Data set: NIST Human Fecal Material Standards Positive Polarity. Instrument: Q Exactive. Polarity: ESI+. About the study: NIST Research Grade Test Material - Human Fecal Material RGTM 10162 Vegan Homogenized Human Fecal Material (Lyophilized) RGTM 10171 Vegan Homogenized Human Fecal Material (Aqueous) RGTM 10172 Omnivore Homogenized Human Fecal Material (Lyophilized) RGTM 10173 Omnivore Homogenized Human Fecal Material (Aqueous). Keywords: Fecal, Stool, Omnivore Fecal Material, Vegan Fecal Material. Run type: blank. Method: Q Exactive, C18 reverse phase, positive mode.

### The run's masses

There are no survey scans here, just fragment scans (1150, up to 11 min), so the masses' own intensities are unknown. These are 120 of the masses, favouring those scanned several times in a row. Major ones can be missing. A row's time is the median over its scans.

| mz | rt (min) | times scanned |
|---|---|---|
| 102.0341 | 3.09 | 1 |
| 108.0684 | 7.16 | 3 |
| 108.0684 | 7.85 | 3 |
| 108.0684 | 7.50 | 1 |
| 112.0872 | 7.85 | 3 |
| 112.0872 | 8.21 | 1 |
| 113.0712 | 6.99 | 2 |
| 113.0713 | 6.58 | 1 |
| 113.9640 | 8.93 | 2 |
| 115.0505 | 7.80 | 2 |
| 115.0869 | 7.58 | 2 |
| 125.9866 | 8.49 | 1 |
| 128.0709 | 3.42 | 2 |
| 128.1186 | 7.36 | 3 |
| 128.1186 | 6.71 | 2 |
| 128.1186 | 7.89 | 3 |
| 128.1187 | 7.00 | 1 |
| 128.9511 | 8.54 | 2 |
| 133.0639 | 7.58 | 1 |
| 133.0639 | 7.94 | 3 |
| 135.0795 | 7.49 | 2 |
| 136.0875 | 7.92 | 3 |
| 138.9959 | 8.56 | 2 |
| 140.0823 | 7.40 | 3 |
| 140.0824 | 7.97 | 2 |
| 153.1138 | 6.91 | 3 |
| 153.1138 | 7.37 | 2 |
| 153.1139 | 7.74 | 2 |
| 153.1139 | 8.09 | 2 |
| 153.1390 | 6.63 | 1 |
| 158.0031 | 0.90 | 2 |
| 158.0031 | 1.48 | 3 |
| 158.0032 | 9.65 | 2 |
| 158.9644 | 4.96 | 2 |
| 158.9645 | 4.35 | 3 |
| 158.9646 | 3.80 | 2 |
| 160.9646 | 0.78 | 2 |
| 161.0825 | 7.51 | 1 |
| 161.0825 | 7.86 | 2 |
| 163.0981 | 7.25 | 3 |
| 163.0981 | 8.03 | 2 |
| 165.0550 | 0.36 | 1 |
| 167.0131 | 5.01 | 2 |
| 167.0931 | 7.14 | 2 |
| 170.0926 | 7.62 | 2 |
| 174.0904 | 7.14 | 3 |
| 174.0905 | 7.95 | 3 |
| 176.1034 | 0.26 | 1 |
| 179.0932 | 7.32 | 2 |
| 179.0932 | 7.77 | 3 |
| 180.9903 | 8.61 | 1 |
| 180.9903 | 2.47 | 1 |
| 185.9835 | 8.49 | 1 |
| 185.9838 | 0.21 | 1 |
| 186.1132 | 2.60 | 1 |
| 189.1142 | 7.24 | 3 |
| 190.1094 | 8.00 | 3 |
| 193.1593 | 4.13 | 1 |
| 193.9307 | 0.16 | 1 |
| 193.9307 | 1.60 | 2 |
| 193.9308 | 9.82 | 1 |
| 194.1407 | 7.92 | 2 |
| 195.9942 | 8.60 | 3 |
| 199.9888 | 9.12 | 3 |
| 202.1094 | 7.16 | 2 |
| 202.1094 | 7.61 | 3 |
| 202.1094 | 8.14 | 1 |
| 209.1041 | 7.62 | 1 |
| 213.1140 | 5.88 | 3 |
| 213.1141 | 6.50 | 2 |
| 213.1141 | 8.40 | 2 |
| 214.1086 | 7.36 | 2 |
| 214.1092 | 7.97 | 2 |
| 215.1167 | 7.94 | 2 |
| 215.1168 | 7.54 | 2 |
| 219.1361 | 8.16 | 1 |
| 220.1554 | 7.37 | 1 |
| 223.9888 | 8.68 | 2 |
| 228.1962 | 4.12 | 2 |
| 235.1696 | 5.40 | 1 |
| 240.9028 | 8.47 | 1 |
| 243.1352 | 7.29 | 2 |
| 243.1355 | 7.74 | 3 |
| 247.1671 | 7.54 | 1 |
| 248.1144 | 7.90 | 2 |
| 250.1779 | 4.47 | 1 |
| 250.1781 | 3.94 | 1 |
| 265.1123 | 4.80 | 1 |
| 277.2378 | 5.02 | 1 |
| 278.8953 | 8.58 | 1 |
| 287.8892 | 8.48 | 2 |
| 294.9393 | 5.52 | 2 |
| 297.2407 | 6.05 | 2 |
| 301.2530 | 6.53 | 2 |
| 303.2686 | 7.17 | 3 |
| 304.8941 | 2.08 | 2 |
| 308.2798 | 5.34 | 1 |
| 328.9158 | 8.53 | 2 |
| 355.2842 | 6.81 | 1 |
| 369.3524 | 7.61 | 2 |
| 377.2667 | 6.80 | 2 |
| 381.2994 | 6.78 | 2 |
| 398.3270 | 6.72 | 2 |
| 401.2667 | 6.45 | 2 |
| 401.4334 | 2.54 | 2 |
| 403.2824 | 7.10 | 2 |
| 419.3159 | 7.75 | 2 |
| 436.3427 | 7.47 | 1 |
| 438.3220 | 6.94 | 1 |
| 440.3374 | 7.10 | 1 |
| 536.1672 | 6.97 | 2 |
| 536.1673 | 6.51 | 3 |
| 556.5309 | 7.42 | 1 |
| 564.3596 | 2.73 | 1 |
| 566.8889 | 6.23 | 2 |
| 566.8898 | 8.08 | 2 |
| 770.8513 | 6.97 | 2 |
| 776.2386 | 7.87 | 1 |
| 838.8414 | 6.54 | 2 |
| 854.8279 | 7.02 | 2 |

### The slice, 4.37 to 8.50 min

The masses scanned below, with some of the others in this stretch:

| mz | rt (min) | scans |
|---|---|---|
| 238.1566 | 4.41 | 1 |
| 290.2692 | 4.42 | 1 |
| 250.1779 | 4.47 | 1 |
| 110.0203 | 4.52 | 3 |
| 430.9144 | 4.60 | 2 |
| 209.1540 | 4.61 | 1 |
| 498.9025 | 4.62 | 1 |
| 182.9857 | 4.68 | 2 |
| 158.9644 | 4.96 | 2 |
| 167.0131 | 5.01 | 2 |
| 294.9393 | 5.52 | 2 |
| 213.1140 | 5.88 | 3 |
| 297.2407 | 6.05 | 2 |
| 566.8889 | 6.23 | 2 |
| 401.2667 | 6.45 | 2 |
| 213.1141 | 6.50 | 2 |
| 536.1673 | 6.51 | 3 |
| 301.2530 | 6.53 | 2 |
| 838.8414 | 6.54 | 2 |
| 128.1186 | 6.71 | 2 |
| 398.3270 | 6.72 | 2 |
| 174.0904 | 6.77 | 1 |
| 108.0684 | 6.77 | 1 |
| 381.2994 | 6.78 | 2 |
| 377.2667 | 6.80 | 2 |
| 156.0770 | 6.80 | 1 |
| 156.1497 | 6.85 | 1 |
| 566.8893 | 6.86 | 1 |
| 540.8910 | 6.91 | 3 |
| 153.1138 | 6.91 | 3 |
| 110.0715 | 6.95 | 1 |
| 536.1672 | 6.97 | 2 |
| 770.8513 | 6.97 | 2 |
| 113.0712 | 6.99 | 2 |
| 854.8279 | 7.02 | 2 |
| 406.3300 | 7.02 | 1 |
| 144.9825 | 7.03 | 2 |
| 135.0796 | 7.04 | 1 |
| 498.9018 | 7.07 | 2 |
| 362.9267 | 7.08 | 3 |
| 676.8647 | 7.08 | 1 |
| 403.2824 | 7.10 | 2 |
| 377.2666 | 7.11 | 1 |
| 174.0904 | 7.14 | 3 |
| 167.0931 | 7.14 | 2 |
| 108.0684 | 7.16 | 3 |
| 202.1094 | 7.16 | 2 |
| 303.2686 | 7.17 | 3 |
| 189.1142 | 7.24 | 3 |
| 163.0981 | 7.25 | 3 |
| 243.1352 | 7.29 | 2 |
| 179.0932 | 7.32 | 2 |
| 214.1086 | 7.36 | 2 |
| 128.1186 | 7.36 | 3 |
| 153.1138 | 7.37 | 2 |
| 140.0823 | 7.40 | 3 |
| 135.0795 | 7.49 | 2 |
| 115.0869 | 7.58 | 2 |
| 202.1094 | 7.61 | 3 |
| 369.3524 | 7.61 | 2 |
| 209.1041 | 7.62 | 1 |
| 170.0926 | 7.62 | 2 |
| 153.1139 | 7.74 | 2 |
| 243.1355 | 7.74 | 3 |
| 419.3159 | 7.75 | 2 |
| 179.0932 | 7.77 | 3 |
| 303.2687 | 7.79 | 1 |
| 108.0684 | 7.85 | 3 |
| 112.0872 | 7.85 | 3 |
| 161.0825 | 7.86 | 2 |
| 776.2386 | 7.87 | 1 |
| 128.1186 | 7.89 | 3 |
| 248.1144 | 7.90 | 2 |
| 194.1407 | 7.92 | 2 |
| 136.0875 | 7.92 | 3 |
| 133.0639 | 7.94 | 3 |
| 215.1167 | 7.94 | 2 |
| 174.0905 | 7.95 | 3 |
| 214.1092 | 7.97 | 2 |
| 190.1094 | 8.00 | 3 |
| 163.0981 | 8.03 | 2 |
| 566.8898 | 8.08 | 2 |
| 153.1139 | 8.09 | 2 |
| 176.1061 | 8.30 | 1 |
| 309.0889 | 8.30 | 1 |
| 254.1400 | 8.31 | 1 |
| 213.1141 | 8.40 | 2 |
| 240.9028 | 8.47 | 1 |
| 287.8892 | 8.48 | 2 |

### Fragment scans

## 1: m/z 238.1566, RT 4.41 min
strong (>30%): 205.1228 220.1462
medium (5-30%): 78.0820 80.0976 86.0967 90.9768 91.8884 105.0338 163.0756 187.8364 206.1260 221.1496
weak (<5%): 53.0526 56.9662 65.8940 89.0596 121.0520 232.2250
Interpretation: Precursor loses H2O to 220.1462. Small ions: 86.0967 C5H12N+. Formula candidates: C10H25NO3P+ 0.74. The first would be C10H24NO3P as [M+H]+.

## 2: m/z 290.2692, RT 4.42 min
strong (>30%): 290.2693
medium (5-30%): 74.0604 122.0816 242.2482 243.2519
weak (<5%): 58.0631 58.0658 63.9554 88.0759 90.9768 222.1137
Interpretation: C16H36NO3+; most likely C16H35NO3 as [M+H]+. No structure assigned. (p = 0.85). Likely class: Organonitrogen compounds.
Structure candidates for C16H35NO3 [M+H]+, most likely first: N,N-bis(2-hydroxyethyl)dodecan-1-amine oxide, CCCCCCCCCCCC[N+]([O-])(CCO)CCO, p=0.49; none of these, p=0.51
Peaks: m/z 290.2693 C16H36NO3+ precursor; m/z 242.2482 C15H32NO+ (CH4O2 lost); m/z 122.0816 C4H12NO3+; m/z 88.0759 C4H10NO+; m/z 74.0604 C3H8NO+; m/z 58.0658 C3H8N+

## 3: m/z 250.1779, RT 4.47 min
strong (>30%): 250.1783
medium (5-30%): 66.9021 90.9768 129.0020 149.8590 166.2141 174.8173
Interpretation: Ion formula probably C13H25NNaO2+. Another ion of the same compound would help confirm this.

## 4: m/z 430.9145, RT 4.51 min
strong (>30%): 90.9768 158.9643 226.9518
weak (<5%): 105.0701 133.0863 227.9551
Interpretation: Reads as salt cluster ion. (p = 0.84)

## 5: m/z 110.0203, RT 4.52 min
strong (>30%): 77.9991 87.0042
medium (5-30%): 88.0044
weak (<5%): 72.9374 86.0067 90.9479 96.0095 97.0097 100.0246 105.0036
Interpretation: Reads as inorganic or metal-containing ion. (p = 0.91)

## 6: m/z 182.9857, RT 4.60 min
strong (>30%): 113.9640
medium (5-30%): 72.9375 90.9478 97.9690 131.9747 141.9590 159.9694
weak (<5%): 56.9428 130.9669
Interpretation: Reads as inorganic or metal-containing ion. (p = 0.80)

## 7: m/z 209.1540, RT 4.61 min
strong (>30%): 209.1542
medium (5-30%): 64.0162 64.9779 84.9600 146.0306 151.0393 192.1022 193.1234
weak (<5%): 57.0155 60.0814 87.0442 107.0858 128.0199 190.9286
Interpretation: Ion formula probably C13H21O2+. A better scan would help confirm this.

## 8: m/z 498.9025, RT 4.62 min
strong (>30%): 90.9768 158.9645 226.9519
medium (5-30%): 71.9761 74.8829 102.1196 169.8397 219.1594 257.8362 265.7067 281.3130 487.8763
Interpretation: Reads as salt cluster ion. (p = 0.96)

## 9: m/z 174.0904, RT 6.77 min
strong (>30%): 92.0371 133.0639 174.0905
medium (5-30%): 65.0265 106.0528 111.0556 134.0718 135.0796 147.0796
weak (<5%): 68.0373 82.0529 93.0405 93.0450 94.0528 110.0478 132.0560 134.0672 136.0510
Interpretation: Precursor loses HCN to 147.0796.

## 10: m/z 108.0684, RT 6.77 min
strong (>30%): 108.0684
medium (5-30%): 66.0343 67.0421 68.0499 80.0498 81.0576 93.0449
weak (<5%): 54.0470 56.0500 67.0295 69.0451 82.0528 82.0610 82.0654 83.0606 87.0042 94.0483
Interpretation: Precursor loses HCN to 81.0576. Small ions: 93.0449 C5H5N2+, 80.0498 C5H6N+, 69.0451 C3H5N2+, 68.0499 C4H6N+, 67.0295 C3H3N2+, 66.0343 C4H4N+.

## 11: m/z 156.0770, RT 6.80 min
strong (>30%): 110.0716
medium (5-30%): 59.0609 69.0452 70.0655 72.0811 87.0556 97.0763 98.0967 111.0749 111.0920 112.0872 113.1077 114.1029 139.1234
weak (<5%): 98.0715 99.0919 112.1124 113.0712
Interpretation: Tentatively histidine, NC(Cc1c[nH]cn1)C(=O)O (C6H9N3O2, [M+H]+). (p = 0.62).
Structure candidates for C6H9N3O2 [M+H]+, most likely first: histidine, NC(Cc1c[nH]cn1)C(=O)O, p=0.62; none of these, p=0.38
Peaks: m/z 113.0712 C5H9N2O+ (HNCO lost); m/z 112.0872 C5H10N3+ (CO2 lost); m/z 110.0716 C5H8N3+ (CH2O2 lost); m/z 97.0763 C5H9N2+ (CHNO2 lost); m/z 87.0556 C3H7N2O+ (C3H3NO lost); m/z 72.0811 C4H10N+ (C2N2O2 lost); m/z 70.0655 C4H8N+ (C2H2N2O2 lost); m/z 69.0452 C3H5N2+ (C3H5NO2 lost); m/z 59.0609 C2H7N2+ (C4H3NO2 lost)

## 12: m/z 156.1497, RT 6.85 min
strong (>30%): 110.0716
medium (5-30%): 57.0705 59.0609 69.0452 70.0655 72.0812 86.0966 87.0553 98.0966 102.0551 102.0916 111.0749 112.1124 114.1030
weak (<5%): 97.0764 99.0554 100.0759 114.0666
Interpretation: Ion formula probably C8H18N3+. Much of the strong signal is not assigned to this ion.

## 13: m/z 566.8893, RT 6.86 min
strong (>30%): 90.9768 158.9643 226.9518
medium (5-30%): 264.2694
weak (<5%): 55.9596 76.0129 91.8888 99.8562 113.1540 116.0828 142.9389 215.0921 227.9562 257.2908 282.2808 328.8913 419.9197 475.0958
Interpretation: Reads as salt cluster ion. (p = 0.80)

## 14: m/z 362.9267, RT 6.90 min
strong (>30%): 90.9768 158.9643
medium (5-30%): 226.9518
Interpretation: Reads as salt cluster ion. (p = 0.80)

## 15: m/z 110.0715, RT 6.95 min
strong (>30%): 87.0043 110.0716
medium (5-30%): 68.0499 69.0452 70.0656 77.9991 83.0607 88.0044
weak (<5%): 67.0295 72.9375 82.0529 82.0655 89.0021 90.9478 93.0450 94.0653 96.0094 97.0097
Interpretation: Ion formula C5H8N3+; adduct and structure open. A better scan would help confirm this. (p = 0.98).
Peaks: m/z 110.0716 C5H8N3+ precursor; m/z 93.0450 C5H5N2+ (NH3 lost); m/z 83.0607 C4H7N2+ (HCN lost); m/z 70.0656 C4H8N+ (CN2 lost); m/z 69.0452 C3H5N2+ (C2H3N lost); m/z 68.0499 C4H6N+ (CH2N2 lost)

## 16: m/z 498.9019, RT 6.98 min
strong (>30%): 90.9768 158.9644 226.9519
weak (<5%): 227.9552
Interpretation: Reads as salt cluster ion. (p = 0.96)

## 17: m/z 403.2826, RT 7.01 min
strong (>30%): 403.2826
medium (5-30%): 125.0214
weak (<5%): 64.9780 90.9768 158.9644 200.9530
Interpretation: C23H40NaO4+; most likely C23H40O4 as [M+Na]+. No structure assigned. A better scan would help confirm this. (p = 0.73).
Structure candidates for C23H40O4 [M+Na]+, most likely first: Persin, CCCCCC=CCC=CCCCCCCCC(=O)CC(O)COC(C)=O, p=0.24; none of these, p=0.76
Peaks: m/z 403.2826 C23H40NaO4+ precursor; m/z 125.0214 C4H6NaO3+

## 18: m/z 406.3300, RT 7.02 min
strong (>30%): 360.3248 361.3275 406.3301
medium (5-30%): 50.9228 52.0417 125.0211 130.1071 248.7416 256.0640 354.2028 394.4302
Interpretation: C23H45NNaO3+; most likely C23H45NO3 as [M+Na]+. No structure assigned. (p = 0.74).
Structure candidates for C23H45NO3 [M+Na]+, most likely first: Serinolamide A, CCCCCCCCCCCCCC=CCCC(=O)N(C)C(CO)COC, p=0.24; 11-(dodecanoylamino)undecanoic acid, CCCCCCCCCCCC(=O)NCCCCCCCCCCC(=O)O, p=0.05; 3-(hexadecanoylamino)-5-methylhexanoic acid, CCCCCCCCCCCCCCCC(=O)NC(CC(=O)O)CC(C)C, p=0.03; none of these, p=0.68
Peaks: m/z 406.3301 C23H45NNaO3+ precursor; m/z 360.3248 C22H43NNaO+ (CH2O2 lost); m/z 125.0211 C4H6NaO3+

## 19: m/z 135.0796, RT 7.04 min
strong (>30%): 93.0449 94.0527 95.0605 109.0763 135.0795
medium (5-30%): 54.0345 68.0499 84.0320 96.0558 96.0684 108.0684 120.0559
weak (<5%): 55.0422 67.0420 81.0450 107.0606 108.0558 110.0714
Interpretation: Precursor loses HCN to 108.0684. Small ions: 96.0558 C4H6N3+, 95.0605 C5H7N2+, 93.0449 C5H5N2+, 81.0450 C4H5N2+, 68.0499 C4H6N+.

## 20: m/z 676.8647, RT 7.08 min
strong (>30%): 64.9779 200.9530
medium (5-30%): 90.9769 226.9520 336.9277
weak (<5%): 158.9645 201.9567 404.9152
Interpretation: Reads as inorganic or metal-containing ion. (p = 0.80)

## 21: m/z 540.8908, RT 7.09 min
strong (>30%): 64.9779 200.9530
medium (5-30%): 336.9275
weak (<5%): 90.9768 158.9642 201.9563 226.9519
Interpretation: Reads as inorganic or metal-containing ion. (p = 0.80)

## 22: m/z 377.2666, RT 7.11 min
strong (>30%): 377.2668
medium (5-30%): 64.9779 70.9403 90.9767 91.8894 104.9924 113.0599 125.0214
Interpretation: Ion formula probably C21H38NaO4+.

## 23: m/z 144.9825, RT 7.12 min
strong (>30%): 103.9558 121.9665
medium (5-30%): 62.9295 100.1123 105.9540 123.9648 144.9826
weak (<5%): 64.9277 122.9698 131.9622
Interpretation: Reads as inorganic or metal-containing ion. (p = 0.80)

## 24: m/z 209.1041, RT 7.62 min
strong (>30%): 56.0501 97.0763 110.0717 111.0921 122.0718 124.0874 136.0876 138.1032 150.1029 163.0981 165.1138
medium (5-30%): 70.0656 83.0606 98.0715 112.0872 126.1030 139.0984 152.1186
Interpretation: Ion formula probably C9H13N4O2+. (p = 0.88).
Peaks: m/z 165.1138 C8H13N4+ (CO2 lost); m/z 163.0981 C8H11N4+ (CH2O2 lost); m/z 150.1029 C8H12N3+ (CHNO2 lost); m/z 139.0984 C6H11N4+ (C3H2O2 lost); m/z 138.1032 C7H12N3+ (C2HNO2 lost); m/z 136.0876 C7H10N3+ (C2H3NO2 lost); m/z 126.1030 C6H12N3+ (C3HNO2 lost); m/z 124.0874 C6H10N3+ (C3H3NO2 lost); m/z 122.0718 C6H8N3+ (C3H5NO2 lost); m/z 112.0872 C5H10N3+ (C4H3NO2 lost); m/z 111.0921 C6H11N2+ (C3H2N2O2 lost); m/z 110.0717 C5H8N3+ (C4H5NO2 lost); m/z 98.0715 C4H8N3+; m/z 97.0763 C5H9N2+; m/z 83.0606 C4H7N2+; m/z 70.0656 C4H8N+; m/z 56.0501 C3H6N+

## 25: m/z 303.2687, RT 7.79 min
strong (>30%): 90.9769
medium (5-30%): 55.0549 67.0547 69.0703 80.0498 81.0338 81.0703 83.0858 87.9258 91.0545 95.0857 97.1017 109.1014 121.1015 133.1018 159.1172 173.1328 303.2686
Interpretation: Ion formula C21H35O+; adduct and structure open. (p = 0.99).
Peaks: m/z 303.2686 C21H35O+ precursor; m/z 173.1328 C13H17+; m/z 159.1172 C12H15+; m/z 133.1018 C10H13+; m/z 121.1015 C9H13+; m/z 109.1014 C8H13+; m/z 97.1017 C7H13+; m/z 95.0857 C7H11+; m/z 91.0545 C7H7+; m/z 83.0858 C6H11+; m/z 81.0703 C6H9+; m/z 81.0338 C5H5O+; m/z 69.0703 C5H9+; m/z 67.0547 C5H7+; m/z 55.0549 C4H7+

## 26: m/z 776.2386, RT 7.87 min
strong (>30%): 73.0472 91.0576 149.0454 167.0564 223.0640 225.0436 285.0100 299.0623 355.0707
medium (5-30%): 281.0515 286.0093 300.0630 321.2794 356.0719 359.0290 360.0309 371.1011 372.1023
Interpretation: No confident match or formula.

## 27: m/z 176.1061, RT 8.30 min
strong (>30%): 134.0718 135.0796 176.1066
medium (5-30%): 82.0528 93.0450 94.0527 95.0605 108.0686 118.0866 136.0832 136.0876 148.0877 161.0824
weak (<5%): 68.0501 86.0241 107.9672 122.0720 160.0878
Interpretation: Ion formula probably C11H14NO+. This spectrum alone may not be enough to confirm it.

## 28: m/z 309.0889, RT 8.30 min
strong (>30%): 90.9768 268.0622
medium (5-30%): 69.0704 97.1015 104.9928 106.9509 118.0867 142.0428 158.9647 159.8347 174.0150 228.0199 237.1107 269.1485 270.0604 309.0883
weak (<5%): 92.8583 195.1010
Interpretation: Small ions: 118.0867 C5H12NO2+, 97.1015 C7H13+, 69.0704 C5H9+.

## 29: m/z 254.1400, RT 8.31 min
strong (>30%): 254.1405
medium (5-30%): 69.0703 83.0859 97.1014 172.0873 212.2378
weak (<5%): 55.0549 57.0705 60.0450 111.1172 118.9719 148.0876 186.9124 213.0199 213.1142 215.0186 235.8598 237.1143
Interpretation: Ion formula probably C13H20NO4+. This spectrum alone may not be enough to confirm it.

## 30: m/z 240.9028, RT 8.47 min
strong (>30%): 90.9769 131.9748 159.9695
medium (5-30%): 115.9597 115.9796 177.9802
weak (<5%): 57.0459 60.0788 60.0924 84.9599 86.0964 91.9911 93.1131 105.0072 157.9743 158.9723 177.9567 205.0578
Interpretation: Reads as inorganic or metal-containing ion. (p = 0.65)

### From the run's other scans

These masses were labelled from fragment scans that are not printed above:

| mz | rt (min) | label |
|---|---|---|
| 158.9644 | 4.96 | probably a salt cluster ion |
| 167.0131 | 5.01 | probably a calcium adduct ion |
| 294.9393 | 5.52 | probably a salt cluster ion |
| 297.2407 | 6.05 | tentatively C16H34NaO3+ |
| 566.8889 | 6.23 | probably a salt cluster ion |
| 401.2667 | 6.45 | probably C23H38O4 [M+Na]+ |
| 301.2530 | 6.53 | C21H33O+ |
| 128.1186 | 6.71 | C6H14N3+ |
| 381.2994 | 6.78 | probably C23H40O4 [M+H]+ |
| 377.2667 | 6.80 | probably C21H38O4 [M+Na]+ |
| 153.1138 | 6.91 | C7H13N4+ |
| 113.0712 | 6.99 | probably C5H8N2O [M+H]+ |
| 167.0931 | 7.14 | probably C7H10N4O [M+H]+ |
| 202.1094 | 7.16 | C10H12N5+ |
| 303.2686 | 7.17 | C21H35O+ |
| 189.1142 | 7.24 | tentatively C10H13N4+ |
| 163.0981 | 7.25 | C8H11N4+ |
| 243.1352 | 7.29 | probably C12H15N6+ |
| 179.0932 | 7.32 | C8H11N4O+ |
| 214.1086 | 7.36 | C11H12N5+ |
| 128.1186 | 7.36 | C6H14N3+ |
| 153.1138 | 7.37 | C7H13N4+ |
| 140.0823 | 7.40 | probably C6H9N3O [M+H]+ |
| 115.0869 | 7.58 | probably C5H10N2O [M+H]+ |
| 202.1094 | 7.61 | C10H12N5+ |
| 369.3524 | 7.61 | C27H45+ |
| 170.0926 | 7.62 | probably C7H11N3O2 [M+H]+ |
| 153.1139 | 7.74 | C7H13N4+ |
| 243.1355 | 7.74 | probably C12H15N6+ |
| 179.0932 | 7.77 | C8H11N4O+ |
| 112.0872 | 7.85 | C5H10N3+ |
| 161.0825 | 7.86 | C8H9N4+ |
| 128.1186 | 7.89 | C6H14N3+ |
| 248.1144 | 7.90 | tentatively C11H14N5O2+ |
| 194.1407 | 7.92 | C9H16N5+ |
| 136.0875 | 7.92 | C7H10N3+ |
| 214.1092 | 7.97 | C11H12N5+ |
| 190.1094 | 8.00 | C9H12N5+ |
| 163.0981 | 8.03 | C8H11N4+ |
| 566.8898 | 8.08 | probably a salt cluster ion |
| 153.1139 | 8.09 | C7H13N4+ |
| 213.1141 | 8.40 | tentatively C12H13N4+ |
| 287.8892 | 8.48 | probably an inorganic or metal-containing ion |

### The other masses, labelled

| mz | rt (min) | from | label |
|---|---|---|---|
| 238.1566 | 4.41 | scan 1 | unlabelled |
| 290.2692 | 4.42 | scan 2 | probably C16H35NO3 [M+H]+ |
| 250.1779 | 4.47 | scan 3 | tentatively C13H25NNaO2+ |
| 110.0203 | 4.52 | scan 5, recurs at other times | probably an inorganic or metal-containing ion (perhaps background, or a peak's tail) |
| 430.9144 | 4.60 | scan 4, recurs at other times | probably a salt cluster ion (perhaps background, or a peak's tail) |
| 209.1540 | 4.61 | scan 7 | tentatively C13H21O2+ |
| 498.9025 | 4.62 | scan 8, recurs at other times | probably a salt cluster ion (perhaps background, or a peak's tail) |
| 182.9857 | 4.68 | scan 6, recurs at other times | probably an inorganic or metal-containing ion (perhaps background, or a peak's tail) |
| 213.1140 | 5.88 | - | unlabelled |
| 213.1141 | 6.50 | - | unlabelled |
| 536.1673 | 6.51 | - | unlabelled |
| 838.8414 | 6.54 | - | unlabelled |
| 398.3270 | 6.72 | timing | probably [M+NH4]+ of the molecule that gives 381.2994 (C23H40O4) |
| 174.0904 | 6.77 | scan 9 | unlabelled |
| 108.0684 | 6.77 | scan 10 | unlabelled |
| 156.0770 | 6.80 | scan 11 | tentatively histidine, C6H9N3O2 [M+H]+ |
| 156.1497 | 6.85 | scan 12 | tentatively C8H18N3+ (the spectrum may be mixed) |
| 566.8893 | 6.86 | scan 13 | probably a salt cluster ion |
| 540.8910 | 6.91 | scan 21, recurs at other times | probably an inorganic or metal-containing ion (perhaps background, or a peak's tail) |
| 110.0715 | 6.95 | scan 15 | probably C5H8N3+ |
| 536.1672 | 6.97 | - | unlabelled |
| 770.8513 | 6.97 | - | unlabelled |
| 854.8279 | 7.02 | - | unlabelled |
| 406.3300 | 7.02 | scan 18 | probably C23H45NO3 [M+Na]+ |
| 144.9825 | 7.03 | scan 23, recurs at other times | probably an inorganic or metal-containing ion (perhaps background, or a peak's tail) |
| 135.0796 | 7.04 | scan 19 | unlabelled |
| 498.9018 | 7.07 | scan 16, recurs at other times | probably a salt cluster ion (perhaps background, or a peak's tail) |
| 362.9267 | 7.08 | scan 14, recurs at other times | probably a salt cluster ion (perhaps background, or a peak's tail) |
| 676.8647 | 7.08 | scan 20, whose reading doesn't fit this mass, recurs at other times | unlabelled (perhaps background, or a peak's tail) |
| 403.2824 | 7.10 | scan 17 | probably C23H40O4 [M+Na]+ |
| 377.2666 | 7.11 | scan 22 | tentatively C21H38NaO4+ |
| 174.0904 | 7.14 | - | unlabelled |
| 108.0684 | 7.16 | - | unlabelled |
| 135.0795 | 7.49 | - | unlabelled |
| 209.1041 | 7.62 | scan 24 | tentatively C9H13N4O2+ |
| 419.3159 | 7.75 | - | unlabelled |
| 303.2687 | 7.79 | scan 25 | C21H35O+ |
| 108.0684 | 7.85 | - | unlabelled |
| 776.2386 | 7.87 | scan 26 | unlabelled |
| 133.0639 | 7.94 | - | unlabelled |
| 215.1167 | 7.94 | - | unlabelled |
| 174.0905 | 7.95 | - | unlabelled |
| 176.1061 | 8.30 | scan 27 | tentatively C11H14NO+ |
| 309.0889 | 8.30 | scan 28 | unlabelled |
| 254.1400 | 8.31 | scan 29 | tentatively C13H20NO4+ |
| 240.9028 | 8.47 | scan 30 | probably an inorganic or metal-containing ion |

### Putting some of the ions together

- At 6.78 min, 2 masses probably come from one molecule, C23H40O4: 381.2994 [M+H]+ and 398.3270 [M+NH4]+.